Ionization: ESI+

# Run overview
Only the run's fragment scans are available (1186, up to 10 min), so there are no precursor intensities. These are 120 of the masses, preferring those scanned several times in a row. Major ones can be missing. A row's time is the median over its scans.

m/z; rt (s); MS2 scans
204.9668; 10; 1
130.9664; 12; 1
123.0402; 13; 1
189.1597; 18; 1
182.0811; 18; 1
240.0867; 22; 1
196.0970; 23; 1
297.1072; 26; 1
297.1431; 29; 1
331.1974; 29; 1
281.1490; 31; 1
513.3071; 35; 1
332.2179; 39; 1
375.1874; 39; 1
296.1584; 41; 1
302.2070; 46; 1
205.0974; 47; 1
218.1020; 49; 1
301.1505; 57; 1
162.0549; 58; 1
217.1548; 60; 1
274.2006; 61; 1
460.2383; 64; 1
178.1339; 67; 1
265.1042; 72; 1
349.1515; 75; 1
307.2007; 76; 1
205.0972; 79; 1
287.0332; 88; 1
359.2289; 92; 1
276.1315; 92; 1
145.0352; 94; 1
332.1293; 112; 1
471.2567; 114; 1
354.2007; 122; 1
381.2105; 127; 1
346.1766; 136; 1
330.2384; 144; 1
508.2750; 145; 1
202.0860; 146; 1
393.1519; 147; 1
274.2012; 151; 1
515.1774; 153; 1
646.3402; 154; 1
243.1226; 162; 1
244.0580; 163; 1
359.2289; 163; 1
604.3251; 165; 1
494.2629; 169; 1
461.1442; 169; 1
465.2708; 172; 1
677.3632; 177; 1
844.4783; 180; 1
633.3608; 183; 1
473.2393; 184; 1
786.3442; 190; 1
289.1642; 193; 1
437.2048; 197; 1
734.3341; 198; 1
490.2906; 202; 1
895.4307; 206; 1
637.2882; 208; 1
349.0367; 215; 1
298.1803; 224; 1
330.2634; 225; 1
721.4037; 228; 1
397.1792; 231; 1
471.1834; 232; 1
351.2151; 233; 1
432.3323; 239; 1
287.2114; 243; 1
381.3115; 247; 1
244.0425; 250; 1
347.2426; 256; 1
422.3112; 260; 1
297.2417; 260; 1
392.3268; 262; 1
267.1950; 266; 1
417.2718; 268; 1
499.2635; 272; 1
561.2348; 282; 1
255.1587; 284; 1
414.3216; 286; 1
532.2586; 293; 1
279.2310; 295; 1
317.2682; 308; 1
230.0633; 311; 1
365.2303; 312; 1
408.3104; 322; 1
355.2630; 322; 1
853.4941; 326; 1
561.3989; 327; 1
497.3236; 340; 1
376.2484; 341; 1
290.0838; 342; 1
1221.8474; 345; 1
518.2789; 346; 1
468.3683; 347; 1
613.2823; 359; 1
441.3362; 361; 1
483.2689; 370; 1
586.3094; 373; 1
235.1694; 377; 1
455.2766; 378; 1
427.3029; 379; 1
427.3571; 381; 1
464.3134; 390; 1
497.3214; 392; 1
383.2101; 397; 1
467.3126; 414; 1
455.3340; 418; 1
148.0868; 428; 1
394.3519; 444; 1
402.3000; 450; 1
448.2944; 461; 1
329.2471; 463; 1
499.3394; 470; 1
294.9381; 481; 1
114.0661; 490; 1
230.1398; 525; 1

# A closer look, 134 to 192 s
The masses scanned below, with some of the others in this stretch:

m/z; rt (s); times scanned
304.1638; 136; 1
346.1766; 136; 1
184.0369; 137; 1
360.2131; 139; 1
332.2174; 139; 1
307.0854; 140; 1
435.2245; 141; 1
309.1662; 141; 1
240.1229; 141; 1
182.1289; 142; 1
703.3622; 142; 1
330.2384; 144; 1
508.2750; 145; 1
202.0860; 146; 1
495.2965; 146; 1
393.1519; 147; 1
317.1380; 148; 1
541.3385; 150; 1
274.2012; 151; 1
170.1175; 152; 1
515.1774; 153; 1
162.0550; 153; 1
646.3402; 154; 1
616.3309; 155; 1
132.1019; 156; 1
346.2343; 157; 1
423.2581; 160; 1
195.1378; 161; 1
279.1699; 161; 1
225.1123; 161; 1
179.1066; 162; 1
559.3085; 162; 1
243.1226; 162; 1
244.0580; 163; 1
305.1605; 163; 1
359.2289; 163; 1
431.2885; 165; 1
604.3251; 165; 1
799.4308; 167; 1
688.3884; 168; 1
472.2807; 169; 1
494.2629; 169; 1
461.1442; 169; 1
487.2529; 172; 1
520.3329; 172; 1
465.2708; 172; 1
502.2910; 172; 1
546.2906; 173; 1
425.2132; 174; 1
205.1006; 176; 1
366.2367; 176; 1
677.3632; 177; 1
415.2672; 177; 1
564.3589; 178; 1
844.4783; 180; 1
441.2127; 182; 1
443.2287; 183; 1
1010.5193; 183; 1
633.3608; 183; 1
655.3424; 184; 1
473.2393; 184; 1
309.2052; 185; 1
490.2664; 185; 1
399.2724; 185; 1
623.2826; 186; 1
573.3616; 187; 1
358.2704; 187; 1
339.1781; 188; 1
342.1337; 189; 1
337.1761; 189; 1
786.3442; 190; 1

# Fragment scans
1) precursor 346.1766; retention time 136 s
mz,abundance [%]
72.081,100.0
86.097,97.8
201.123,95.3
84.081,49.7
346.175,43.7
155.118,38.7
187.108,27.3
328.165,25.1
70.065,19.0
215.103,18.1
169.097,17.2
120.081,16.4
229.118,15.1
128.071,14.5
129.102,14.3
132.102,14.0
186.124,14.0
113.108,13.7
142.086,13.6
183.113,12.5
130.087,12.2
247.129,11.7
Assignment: Best ion formula, uncertain: C18H24N3O4+.
Chance of each structure for C18H23N3O4 [M+H]+: CC(=O)NC(CCCCNCC(=O)c1c[nH]c2ccccc12)C(=O)O (in silico): 0.16; none of these: 0.84
Annotated peaks: 346.175 precursor; 328.165 C18H22N3O3+ (loss of H2O); 229.118 C10H17N2O4+; 215.103 C9H15N2O4+; 201.123 C9H17N2O3+; 187.108 C8H15N2O3+; 186.124 C8H16N3O2+; 183.113 C9H15N2O2+; 169.097 C8H13N2O2+; 155.118 C8H15N2O+; 142.086 C7H12NO2+; 132.102 C6H14NO2+; 130.087 C6H12NO2+; 129.102 C6H13N2O+; 128.071 C6H10NO2+; 120.081 C8H10N+; 113.108 C6H13N2+; 86.097 C5H12N+; 84.081 C5H10N+; 72.081 C4H10N+; 70.065 C4H8N+

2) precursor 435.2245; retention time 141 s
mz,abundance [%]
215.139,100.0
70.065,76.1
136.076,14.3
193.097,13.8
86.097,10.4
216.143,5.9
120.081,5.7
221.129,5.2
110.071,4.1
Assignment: Likely formula C21H30N4O6 ([M+H]+, ion C21H31N4O6+). Likely class: Polypeptides.
Chance of each structure for C21H30N4O6 [M+H]+: CC(C)C(NC(=O)C1CCCN1C(=O)C(Cc1ccc(O)cc1)NC(=O)CN)C(=O)O (in silico): 0.21; none of these: 0.79
Annotated peaks: 221.129 C12H17N2O2+; 215.139 C10H19N2O3+; 193.097 C10H13N2O2+; 136.076 C8H10NO+; 120.081 C8H10N+; 110.071 C5H8N3+; 86.097 C5H12N+; 70.065 C4H8N+

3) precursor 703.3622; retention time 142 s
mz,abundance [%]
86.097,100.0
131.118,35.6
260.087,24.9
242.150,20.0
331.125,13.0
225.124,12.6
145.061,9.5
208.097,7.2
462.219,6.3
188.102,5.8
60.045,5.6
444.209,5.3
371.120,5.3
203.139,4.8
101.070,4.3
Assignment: Likely formula C29H50N8O12 ([M+H]+, ion C29H51N8O12+).
Annotated peaks: 462.219 C18H32N5O9+; 260.087 C9H14N3O6+; 242.150 C11H20N3O3+; 225.124 C11H17N2O3+; 208.097 C11H14NO3+; 203.139 C9H19N2O3+; 188.102 C7H14N3O3+; 145.061 C5H9N2O3+; 131.118 C6H15N2O+; 101.070 C4H9N2O+; 86.097 C5H12N+; 60.045 C2H6NO+

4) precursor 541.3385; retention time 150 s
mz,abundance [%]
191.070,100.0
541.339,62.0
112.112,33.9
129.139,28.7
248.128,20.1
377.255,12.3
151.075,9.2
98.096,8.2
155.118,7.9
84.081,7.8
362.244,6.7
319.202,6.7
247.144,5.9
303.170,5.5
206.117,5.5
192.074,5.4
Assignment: Likely formula C30H44N4O5 ([M+H]+, ion C30H45N4O5+).
Annotated peaks: 541.339 precursor; 377.255 C20H33N4O3+; 362.244 C20H32N3O3+; 319.202 C18H27N2O3+; 303.170 C17H23N2O3+; 248.128 C14H18NO3+; 247.144 C14H19N2O2+; 206.117 C12H16NO2+; 191.070 C11H11O3+; 155.118 C8H15N2O+; 151.075 C9H11O2+; 129.139 C7H17N2+; 112.112 C7H14N+; 98.096 C6H12N+; 84.081 C5H10N+

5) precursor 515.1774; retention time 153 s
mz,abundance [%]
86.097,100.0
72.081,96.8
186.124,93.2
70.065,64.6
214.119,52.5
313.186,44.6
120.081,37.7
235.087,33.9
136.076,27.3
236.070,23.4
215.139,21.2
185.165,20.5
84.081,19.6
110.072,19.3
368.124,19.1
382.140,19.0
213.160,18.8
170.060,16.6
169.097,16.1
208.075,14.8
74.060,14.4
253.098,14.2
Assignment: By mass alone: 169.097 C8H13N2O2+, 136.076 C8H10NO+, 120.081 C8H10N+, 86.097 C5H12N+, 84.081 C5H10N+, 74.060 C3H8NO+, 72.081 C4H10N+, 70.065 C4H8N+. Commonly read as 136.076 (tyrosine immonium), 120.081 (phenylalanine immonium), 86.097 (leucine or isoleucine immonium), though other structures fit. Candidate ion formulas, none certain: C24H27N4O9+ 0.25. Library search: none.

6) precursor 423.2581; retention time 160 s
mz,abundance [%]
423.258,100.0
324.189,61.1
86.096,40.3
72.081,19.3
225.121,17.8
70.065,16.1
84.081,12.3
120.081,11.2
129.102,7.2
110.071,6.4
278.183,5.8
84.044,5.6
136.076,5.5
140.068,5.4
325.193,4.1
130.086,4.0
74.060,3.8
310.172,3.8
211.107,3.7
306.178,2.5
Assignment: Best ion formula, uncertain: C19H36N4NaO5+.
Annotated peaks: 423.258 precursor; 324.189 C14H27N3NaO4+ (loss of C5H9NO); 306.178 C14H25N3NaO3+; 278.183 C13H25N3NaO2+; 225.121 C9H18N2NaO3+; 211.107 C10H15N2O3+; 140.068 C5H11NNaO2+; 136.076 C8H10NO+; 130.086 C6H12NO2+; 129.102 C6H13N2O+; 120.081 C8H10N+; 110.071 C5H8N3+; 86.096 C5H12N+; 84.081 C5H10N+; 84.044 C4H6NO+; 74.060 C3H8NO+; 72.081 C4H10N+; 70.065 C4H8N+

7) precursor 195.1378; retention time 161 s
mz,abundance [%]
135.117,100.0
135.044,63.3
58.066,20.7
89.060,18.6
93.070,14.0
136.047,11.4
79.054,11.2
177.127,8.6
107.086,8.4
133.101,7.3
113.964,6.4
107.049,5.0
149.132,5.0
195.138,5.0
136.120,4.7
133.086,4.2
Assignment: Likely formula C12H18O2 ([M+H]+, ion C12H19O2+).
Chance of each structure for C12H18O2 [M+H]+: C=C(C)C1CC=C(C)C(OC(C)=O)C1: 0.41; none of these: 0.59
Annotated peaks: 195.138 precursor; 177.127 C12H17O+ (loss of H2O); 149.132 C11H17+ (loss of CH2O2); 135.117 C10H15+ (loss of C2H4O2); 133.101 C10H13+ (loss of C2H6O2); 107.086 C8H11+ (loss of C4H8O2); 107.049 C7H7O+ (loss of C5H12O); 93.070 C7H9+; 79.054 C6H7+

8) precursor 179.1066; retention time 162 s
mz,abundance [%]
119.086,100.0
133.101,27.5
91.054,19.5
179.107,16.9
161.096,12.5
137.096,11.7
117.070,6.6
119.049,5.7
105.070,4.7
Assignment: Composition C11H15O2+; not identified further.
Annotated peaks: 179.107 precursor; 161.096 C11H13O+ (loss of H2O); 137.096 C9H13O+ (loss of C2H2O); 133.101 C10H13+ (loss of CH2O2); 119.086 C9H11+ (loss of C2H4O2); 119.049 C8H7O+ (loss of C3H8O); 117.070 C9H9+ (loss of C2H6O2); 105.070 C8H9+ (loss of C3H6O2); 91.054 C7H7+ (loss of C4H8O2)

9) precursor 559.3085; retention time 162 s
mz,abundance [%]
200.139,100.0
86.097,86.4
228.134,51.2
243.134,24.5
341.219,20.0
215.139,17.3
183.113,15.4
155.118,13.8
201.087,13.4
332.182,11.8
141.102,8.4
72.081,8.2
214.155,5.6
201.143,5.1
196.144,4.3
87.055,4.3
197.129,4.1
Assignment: Likely formula C24H42N6O9 ([M+H]+, ion C24H43N6O9+).
Annotated peaks: 332.182 C14H26N3O6+; 243.134 C11H19N2O4+; 228.134 C10H18N3O3+; 215.139 C10H19N2O3+; 214.155 C10H20N3O2+; 201.087 C8H13N2O4+; 200.139 C9H18N3O2+; 197.129 C10H17N2O2+; 196.144 C10H18N3O+; 183.113 C9H15N2O2+; 155.118 C8H15N2O+; 141.102 C7H13N2O+; 87.055 C3H7N2O+; 86.097 C5H12N+; 72.081 C4H10N+

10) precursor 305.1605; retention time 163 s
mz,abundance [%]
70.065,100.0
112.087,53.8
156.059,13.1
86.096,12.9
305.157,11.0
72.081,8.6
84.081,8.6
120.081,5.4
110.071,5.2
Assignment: Best ion formula, uncertain: C15H21N4O3+.
Chance of each structure for C15H20N4O3 [M+H]+: COc1cc(C=CC(=O)NC2CCCN2C(=N)N)ccc1O (in silico): 0.13; none of these: 0.87
Annotated peaks: 120.081 C8H10N+; 112.087 C5H10N3+; 110.071 C5H8N3+; 86.096 C5H12N+; 84.081 C5H10N+; 72.081 C4H10N+; 70.065 C4H8N+

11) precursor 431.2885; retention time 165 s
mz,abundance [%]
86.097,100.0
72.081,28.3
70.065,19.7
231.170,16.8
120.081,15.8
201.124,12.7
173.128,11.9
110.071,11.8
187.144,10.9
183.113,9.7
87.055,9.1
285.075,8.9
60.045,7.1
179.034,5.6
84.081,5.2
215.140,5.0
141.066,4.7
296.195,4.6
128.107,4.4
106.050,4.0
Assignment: By mass alone: 173.128 C8H17N2O2+, 120.081 C8H10N+, 110.071 C5H8N3+, 87.055 C3H7N2O+, 86.097 C5H12N+, 84.081 C5H10N+, 72.081 C4H10N+, 70.065 C4H8N+, 60.045 C2H6NO+. Commonly read as 120.081 (phenylalanine immonium), 86.097 (leucine or isoleucine immonium), 70.065 (proline immonium), though other structures fit. Candidate ion formulas, none certain: C25H39N2O4+ 0.08. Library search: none.

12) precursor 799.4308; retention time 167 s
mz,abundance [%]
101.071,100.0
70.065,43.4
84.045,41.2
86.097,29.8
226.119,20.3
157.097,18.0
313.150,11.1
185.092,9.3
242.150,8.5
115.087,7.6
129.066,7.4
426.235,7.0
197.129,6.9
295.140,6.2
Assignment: Likely formula C34H58N10O12 ([M+H]+, ion C34H59N10O12+).
Annotated peaks: 242.150 C11H20N3O3+; 226.119 C10H16N3O3+; 197.129 C10H17N2O2+; 185.092 C8H13N2O3+; 157.097 C7H13N2O2+; 129.066 C5H9N2O2+; 115.087 C5H11N2O+; 101.071 C4H9N2O+; 86.097 C5H12N+; 84.045 C4H6NO+; 70.065 C4H8N+

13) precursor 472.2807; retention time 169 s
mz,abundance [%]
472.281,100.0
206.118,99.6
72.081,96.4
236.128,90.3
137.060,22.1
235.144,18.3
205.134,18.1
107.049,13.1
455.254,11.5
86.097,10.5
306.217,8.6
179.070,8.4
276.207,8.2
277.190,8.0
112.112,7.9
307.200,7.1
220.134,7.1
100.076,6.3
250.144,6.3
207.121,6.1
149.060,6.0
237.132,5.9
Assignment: Likely formula C26H37N3O5 ([M+H]+, ion C26H38N3O5+). Likely class: Phenols.
Chance of each structure for C26H37N3O5 [M+H]+: COc1cc(CCC(=O)NCCCN(CCCCN)C(=O)CCc2ccc(O)cc2)ccc1O (in silico): 0.12; COc1cc(CCC(=O)N(CCCCN)CCCNC(=O)CCc2ccc(O)cc2)ccc1O (in silico): 0.05; none of these: 0.83
Annotated peaks: 472.281 precursor; 455.254 C26H35N2O5+ (loss of NH3); 306.217 C17H28N3O2+; 277.190 C16H25N2O2+; 276.207 C16H26N3O+; 250.144 C14H20NO3+; 236.128 C13H18NO3+; 235.144 C13H19N2O2+; 220.134 C13H18NO2+; 206.118 C12H16NO2+; 205.134 C12H17N2O+; 179.070 C10H11O3+; 149.060 C9H9O2+; 137.060 C8H9O2+; 112.112 C7H14N+; 107.049 C7H7O+; 100.076 C5H10NO+; 86.097 C5H12N+; 72.081 C4H10N+

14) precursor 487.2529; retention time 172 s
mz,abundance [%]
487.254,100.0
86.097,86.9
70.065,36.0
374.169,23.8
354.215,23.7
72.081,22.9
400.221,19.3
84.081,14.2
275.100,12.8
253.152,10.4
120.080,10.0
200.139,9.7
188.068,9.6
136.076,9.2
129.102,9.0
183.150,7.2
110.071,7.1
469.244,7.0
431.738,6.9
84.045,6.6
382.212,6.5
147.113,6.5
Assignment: Likely formula C23H36N4O6 ([M+Na]+, ion C23H36N4NaO6+). Likely class: Polypeptides. This ion alone may not settle the call.
Annotated peaks: 487.254 precursor; 469.244 C23H34N4NaO5+ (loss of H2O); 400.221 C20H31N3NaO4+ (loss of C3H5NO2); 382.212 C22H28N3O3+; 374.169 C17H25N3NaO5+; 354.215 C19H29N3NaO2+; 275.100 C12H16N2NaO4+; 253.152 C11H22N2NaO3+; 200.139 C9H18N3O2+; 188.068 C9H11NNaO2+; 183.150 C10H19N2O+; 147.113 C6H15N2O2+; 136.076 C8H10NO+; 129.102 C6H13N2O+; 120.080 C8H10N+; 110.071 C5H8N3+; 86.097 C5H12N+; 84.081 C5H10N+; 84.045 C4H6NO+; 72.081 C4H10N+; 70.065 C4H8N+

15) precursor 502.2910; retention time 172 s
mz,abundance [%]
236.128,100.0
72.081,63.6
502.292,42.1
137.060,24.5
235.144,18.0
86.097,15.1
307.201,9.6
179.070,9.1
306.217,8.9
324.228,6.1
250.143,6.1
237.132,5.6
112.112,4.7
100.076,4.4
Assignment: Likely formula C27H39N3O6 ([M+H]+, ion C27H40N3O6+). Likely class: Phenols.
Chance of each structure for C27H39N3O6 [M+H]+: COc1cc(CCC(=O)NCCCCNCCCNC(=O)CCc2ccc(O)c(OC)c2)ccc1O (in silico): 0.16; COc1ccc(CCC(=O)NCCCCNCCCNC(=O)CCc2ccc(OC)c(O)c2)cc1O (in silico): 0.03; none of these: 0.81
Annotated peaks: 502.292 precursor; 324.228 C17H30N3O3+; 307.201 C17H27N2O3+; 306.217 C17H28N3O2+; 250.143 C14H20NO3+; 236.128 C13H18NO3+; 235.144 C13H19N2O2+; 179.070 C10H11O3+; 137.060 C8H9O2+; 112.112 C7H14N+; 100.076 C5H10NO+; 86.097 C5H12N+; 72.081 C4H10N+

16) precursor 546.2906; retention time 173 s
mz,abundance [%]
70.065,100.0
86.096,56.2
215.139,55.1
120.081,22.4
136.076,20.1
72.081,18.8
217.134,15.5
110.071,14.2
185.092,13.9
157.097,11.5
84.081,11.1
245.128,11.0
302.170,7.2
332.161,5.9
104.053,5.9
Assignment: Likely formula C27H39N5O7 ([M+H]+, ion C27H40N5O7+). Likely class: Polypeptides.
Chance of each structure for C27H39N5O7 [M+H]+: CC(C)C(NC(=O)C1CCCN1C(=O)C(CO)NC(=O)C1CCCN1C(=O)C(N)Cc1ccccc1)C(=O)O (in silico): 0.22; none of these: 0.78
Annotated peaks: 332.161 C17H22N3O4+; 302.170 C13H24N3O5+; 245.128 C14H17N2O2+; 217.134 C13H17N2O+; 215.139 C10H19N2O3+; 185.092 C8H13N2O3+; 157.097 C7H13N2O2+; 136.076 C8H10NO+; 120.081 C8H10N+; 110.071 C5H8N3+; 86.096 C5H12N+; 84.081 C5H10N+; 72.081 C4H10N+; 70.065 C4H8N+

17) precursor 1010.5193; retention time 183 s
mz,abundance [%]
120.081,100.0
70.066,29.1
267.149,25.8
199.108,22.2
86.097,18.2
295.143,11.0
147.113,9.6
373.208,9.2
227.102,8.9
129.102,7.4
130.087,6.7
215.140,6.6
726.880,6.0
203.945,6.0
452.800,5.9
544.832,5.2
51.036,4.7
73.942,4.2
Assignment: Likely formula C49H71N9O14 ([M+H]+, ion C49H72N9O14+). Likely class: Carboxylic acids and derivatives.
Annotated peaks: 295.143 C18H19N2O2+; 267.149 C17H19N2O+; 227.102 C10H15N2O4+; 215.140 C10H19N2O3+; 199.108 C9H15N2O3+; 147.113 C6H15N2O2+; 130.087 C6H12NO2+; 129.102 C6H13N2O+; 120.081 C8H10N+; 86.097 C5H12N+; 70.066 C4H8N+

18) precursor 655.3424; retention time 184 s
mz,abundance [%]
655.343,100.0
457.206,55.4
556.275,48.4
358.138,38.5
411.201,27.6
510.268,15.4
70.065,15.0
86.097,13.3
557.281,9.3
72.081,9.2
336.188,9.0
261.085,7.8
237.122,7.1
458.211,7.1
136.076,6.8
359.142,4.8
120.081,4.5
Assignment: Likely formula C31H48N6O8 ([M+Na]+, ion C31H48N6NaO8+). Likely class: Polypeptides.
Annotated peaks: 655.343 precursor; 510.268 C25H37N5NaO5+; 358.138 C16H21N3NaO5+; 237.122 C10H18N2NaO3+; 136.076 C8H10NO+; 120.081 C8H10N+; 86.097 C5H12N+; 72.081 C4H10N+; 70.065 C4H8N+

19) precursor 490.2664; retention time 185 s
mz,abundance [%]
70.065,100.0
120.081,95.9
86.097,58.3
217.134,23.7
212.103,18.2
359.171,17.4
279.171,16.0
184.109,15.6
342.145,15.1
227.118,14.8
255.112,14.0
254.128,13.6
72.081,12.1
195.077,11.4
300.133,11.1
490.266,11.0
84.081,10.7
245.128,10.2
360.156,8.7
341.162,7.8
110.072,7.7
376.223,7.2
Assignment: Likely formula C24H35N5O6 ([M+H]+, ion C24H36N5O6+).
Chance of each structure for C24H35N5O6 [M+H]+: CC(C)CC(NC(=O)C(Cc1ccccc1)NC(=O)C1CCCN1C(=O)C(N)CC(N)=O)C(=O)O (in silico): 0.08; CCC(C)C(NC(=O)C(Cc1ccccc1)NC(=O)C1CCCN1C(=O)C(N)CC(N)=O)C(=O)O (in silico): 0.06; none of these: 0.86
Annotated peaks: 490.266 precursor; 376.223 C20H30N3O4+; 360.156 C18H22N3O5+; 359.171 C18H23N4O4+; 342.145 C18H20N3O4+; 341.162 C18H21N4O3+; 300.133 C16H18N3O3+; 279.171 C15H23N2O3+; 255.112 C15H15N2O2+; 254.128 C15H16N3O+; 245.128 C14H17N2O2+; 227.118 C14H15N2O+; 217.134 C13H17N2O+; 212.103 C9H14N3O3+; 195.077 C9H11N2O3+; 184.109 C8H14N3O2+; 120.081 C8H10N+; 110.072 C5H8N3+; 86.097 C5H12N+; 84.081 C5H10N+; 72.081 C4H10N+; 70.065 C4H8N+

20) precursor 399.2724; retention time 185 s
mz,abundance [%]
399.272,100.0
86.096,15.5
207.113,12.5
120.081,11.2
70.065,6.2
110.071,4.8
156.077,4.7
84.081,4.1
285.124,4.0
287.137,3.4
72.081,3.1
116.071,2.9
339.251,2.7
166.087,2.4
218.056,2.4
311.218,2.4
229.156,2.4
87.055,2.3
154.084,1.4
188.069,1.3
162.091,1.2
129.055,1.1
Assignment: Mass differences fit C2H4O2 to 339.251. By mass alone: 166.087 C9H12NO2+, 129.055 C6H9O3+, 120.081 C8H10N+, 116.071 C5H10NO2+, 110.071 C5H8N3+, 87.055 C3H7N2O+, 86.096 C5H12N+, 84.081 C5H10N+, 72.081 C4H10N+, 70.065 C4H8N+. Commonly read as 120.081 (phenylalanine immonium), 110.071 (histidine immonium), 86.096 (leucine or isoleucine immonium), though other structures fit. No confident formula. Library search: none.

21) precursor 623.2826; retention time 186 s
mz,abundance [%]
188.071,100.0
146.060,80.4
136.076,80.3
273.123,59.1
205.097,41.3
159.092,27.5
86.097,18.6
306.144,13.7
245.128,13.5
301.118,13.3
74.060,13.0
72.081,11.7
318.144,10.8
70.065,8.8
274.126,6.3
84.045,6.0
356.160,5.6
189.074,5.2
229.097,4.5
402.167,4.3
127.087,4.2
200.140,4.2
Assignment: Best ion formula, uncertain: C31H39N6O8+.
Annotated peaks: 402.167 C20H24N3O6+; 356.160 C19H22N3O4+; 318.144 C16H20N3O4+; 306.144 C15H20N3O4+; 273.123 C15H17N2O3+; 245.128 C14H17N2O2+; 229.097 C13H13N2O2+; 205.097 C11H13N2O2+; 200.140 C9H18N3O2+; 188.071 C11H10NO2+; 159.092 C10H11N2+; 146.060 C9H8NO+; 136.076 C8H10NO+; 127.087 C6H11N2O+; 86.097 C5H12N+; 84.045 C4H6NO+; 74.060 C3H8NO+; 72.081 C4H10N+; 70.065 C4H8N+

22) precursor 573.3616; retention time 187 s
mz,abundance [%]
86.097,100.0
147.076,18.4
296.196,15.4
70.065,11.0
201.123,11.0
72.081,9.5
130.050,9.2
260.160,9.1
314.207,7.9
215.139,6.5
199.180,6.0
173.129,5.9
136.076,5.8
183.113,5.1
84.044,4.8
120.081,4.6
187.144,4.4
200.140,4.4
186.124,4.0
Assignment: Best ion formula, uncertain: C26H49N6O8+.
Annotated peaks: 314.207 C15H28N3O4+; 296.196 C15H26N3O3+; 260.160 C11H22N3O4+; 215.139 C10H19N2O3+; 201.123 C9H17N2O3+; 200.140 C9H18N3O2+; 199.180 C11H23N2O+; 187.144 C9H19N2O2+; 186.124 C8H16N3O2+; 183.113 C9H15N2O2+; 173.129 C8H17N2O2+; 147.076 C5H11N2O3+; 136.076 C8H10NO+; 130.050 C5H8NO3+; 120.081 C8H10N+; 86.097 C5H12N+; 84.044 C4H6NO+; 72.081 C4H10N+; 70.065 C4H8N+

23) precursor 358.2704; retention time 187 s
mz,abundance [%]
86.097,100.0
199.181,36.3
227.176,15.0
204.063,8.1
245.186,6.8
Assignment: Likely formula C18H35N3O4 ([M+H]+, ion C18H36N3O4+).
Chance of each structure for C18H35N3O4 [M+H]+: Leu-leu-leu, CC(C)CC(N)C(=O)NC(CC(C)C)C(=O)NC(CC(C)C)C(=O)O: 0.15; Ile-Ile-Ile, CCC(C)C(N)C(=O)NC(C(=O)NC(C(=O)O)C(C)CC)C(C)CC: 0.04; none of these: 0.81
Annotated peaks: 245.186 C12H25N2O3+; 227.176 C12H23N2O2+; 199.181 C11H23N2O+; 86.097 C5H12N+

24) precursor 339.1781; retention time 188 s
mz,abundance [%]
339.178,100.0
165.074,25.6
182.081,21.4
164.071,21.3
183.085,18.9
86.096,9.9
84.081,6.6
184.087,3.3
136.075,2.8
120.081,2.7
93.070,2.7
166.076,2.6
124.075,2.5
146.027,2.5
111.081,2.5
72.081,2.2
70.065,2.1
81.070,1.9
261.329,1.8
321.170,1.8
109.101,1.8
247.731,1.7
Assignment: By mass alone: 120.081 C8H10N+, 111.081 C7H11O+, 109.101 C8H13+, 93.070 C7H9+, 86.096 C5H12N+, 84.081 C5H10N+, 81.070 C6H9+, 72.081 C4H10N+, 70.065 C4H8N+. Commonly read as 86.096 (leucine or isoleucine immonium), 84.081 (lysine or pipecolate immonium), though other structures fit. Candidate ion formulas, none certain: C12H28N4O5P+ 0.25. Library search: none.

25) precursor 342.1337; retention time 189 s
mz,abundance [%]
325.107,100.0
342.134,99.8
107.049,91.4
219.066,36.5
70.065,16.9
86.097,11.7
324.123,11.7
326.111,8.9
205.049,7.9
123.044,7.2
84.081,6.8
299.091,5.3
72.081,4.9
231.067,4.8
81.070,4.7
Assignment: Likely formula C19H19NO5 ([M+H]+, ion C19H20NO5+).
Chance of each structure for C19H19NO5 [M+H]+: O=C1CC(c2ccc(O)cc2)Oc2cc(O)c(C3CCCN3)c(O)c21: 0.37; O=C1c2c(cc(O)c(C3CCCN3)c2O)OCC1c1ccc(O)cc1 (in silico): 0.06; none of these: 0.57
Annotated peaks: 342.134 precursor; 325.107 C19H17O5+ (loss of NH3); 324.123 C19H18NO4+ (loss of H2O); 299.091 C17H15O5+ (loss of C2H5N); 219.066 C12H11O4+; 205.049 C11H9O4+; 123.044 C7H7O2+; 107.049 C7H7O+; 86.097 C5H12N+; 84.081 C5H10N+; 81.070 C6H9+; 72.081 C4H10N+; 70.065 C4H8N+

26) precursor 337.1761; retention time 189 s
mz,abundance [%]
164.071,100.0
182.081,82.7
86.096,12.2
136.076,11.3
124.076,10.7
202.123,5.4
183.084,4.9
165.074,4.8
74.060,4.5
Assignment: By mass alone: 136.076 C8H10NO+, 124.076 C7H10NO+, 86.096 C5H12N+. Candidate ion formulas, none certain: C17H25N2O5+ 0.35. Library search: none.

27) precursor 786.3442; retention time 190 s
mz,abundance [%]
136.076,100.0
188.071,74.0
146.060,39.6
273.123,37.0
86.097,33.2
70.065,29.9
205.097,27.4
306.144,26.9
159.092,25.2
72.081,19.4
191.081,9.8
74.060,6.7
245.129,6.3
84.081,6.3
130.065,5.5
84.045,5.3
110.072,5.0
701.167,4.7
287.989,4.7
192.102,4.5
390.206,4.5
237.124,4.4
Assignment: By mass alone: 159.092 C10H11N2+, 136.076 C8H10NO+, 130.065 C9H8N+, 86.097 C5H12N+, 84.081 C5H10N+, 84.045 C4H6NO+, 74.060 C3H8NO+, 72.081 C4H10N+, 70.065 C4H8N+. Commonly read as 159.092 (tryptophan immonium), 136.076 (tyrosine immonium), 86.097 (leucine or isoleucine immonium), though other structures fit. No confident formula. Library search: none.

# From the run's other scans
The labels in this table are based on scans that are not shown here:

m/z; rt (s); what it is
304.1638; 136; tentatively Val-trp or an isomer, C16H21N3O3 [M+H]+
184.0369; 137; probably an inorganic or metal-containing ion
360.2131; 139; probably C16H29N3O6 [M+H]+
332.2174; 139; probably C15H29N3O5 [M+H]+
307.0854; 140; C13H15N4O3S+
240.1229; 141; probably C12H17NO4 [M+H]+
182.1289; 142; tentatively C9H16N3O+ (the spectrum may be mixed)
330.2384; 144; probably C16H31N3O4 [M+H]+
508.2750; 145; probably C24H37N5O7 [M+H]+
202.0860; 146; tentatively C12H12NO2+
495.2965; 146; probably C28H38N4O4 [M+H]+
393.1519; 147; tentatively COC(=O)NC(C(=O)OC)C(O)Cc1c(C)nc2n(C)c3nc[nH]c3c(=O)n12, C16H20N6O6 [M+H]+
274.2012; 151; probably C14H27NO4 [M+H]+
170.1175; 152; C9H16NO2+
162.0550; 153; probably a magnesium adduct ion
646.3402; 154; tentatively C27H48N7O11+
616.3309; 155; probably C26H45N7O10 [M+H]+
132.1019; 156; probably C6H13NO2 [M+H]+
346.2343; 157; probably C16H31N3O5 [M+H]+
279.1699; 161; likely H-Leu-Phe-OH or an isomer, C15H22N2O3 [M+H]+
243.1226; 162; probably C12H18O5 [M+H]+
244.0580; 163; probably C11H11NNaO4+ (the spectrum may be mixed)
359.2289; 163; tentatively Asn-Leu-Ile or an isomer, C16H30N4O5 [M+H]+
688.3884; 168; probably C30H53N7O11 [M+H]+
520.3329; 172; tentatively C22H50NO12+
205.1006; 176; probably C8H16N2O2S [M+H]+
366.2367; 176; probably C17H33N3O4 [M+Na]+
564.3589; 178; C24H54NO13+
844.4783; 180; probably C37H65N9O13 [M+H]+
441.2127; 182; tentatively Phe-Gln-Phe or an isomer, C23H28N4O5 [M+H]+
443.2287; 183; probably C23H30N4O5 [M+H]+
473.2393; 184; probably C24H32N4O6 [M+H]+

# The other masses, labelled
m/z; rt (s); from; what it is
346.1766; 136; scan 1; tentatively C18H24N3O4+
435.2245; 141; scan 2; probably C21H30N4O6 [M+H]+
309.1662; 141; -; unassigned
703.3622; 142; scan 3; probably C29H50N8O12 [M+H]+
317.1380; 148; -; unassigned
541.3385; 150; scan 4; probably C30H44N4O5 [M+H]+
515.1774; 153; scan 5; unassigned
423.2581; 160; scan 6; tentatively C19H36N4NaO5+
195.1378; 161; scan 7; probably C12H18O2 [M+H]+
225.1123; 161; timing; probably [M+H-H2O]+ of the molecule that gives 243.1226 (C12H18O5)
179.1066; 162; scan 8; C11H15O2+
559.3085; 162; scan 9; probably C24H42N6O9 [M+H]+
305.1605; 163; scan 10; tentatively C15H21N4O3+
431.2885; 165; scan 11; unassigned
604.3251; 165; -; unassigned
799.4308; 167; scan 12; probably C34H58N10O12 [M+H]+
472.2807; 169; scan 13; probably C26H37N3O5 [M+H]+
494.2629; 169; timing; probably [M+Na]+ of the molecule that gives 472.2807 (C26H37N3O5)
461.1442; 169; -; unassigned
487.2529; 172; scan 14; probably C23H36N4O6 [M+Na]+
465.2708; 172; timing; probably [M+H]+ of the molecule that gives 487.2529 (C23H36N4O6)
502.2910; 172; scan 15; probably C27H39N3O6 [M+H]+
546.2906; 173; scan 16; probably C27H39N5O7 [M+H]+
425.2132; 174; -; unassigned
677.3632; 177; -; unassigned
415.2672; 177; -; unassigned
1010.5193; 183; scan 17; probably C49H71N9O14 [M+H]+
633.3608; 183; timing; probably [M+H]+ of the molecule that gives 655.3424 (C31H48N6O8)
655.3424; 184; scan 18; probably C31H48N6O8 [M+Na]+
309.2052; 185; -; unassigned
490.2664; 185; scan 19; probably C24H35N5O6 [M+H]+
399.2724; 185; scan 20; unassigned
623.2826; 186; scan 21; tentatively C31H39N6O8+
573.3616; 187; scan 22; tentatively C26H49N6O8+
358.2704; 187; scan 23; probably C18H35N3O4 [M+H]+
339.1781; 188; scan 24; unassigned
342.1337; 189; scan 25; probably C19H19NO5 [M+H]+
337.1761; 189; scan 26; unassigned
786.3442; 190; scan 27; unassigned

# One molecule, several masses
- At 162 s, 2 masses probably come from one molecule, C12H18O5: 243.1226 [M+H]+ and 225.1123 [M+H-H2O]+.
- At 169 s, 2 masses probably come from one molecule, C26H37N3O5: 472.2807 [M+H]+ and 494.2629 [M+Na]+.
- At 172 s, 2 masses probably come from one molecule, C23H36N4O6: 487.2529 [M+Na]+ and 465.2708 [M+H]+.
- At 184 s, 2 masses probably come from one molecule, C31H48N6O8: 655.3424 [M+Na]+ and 633.3608 [M+H]+.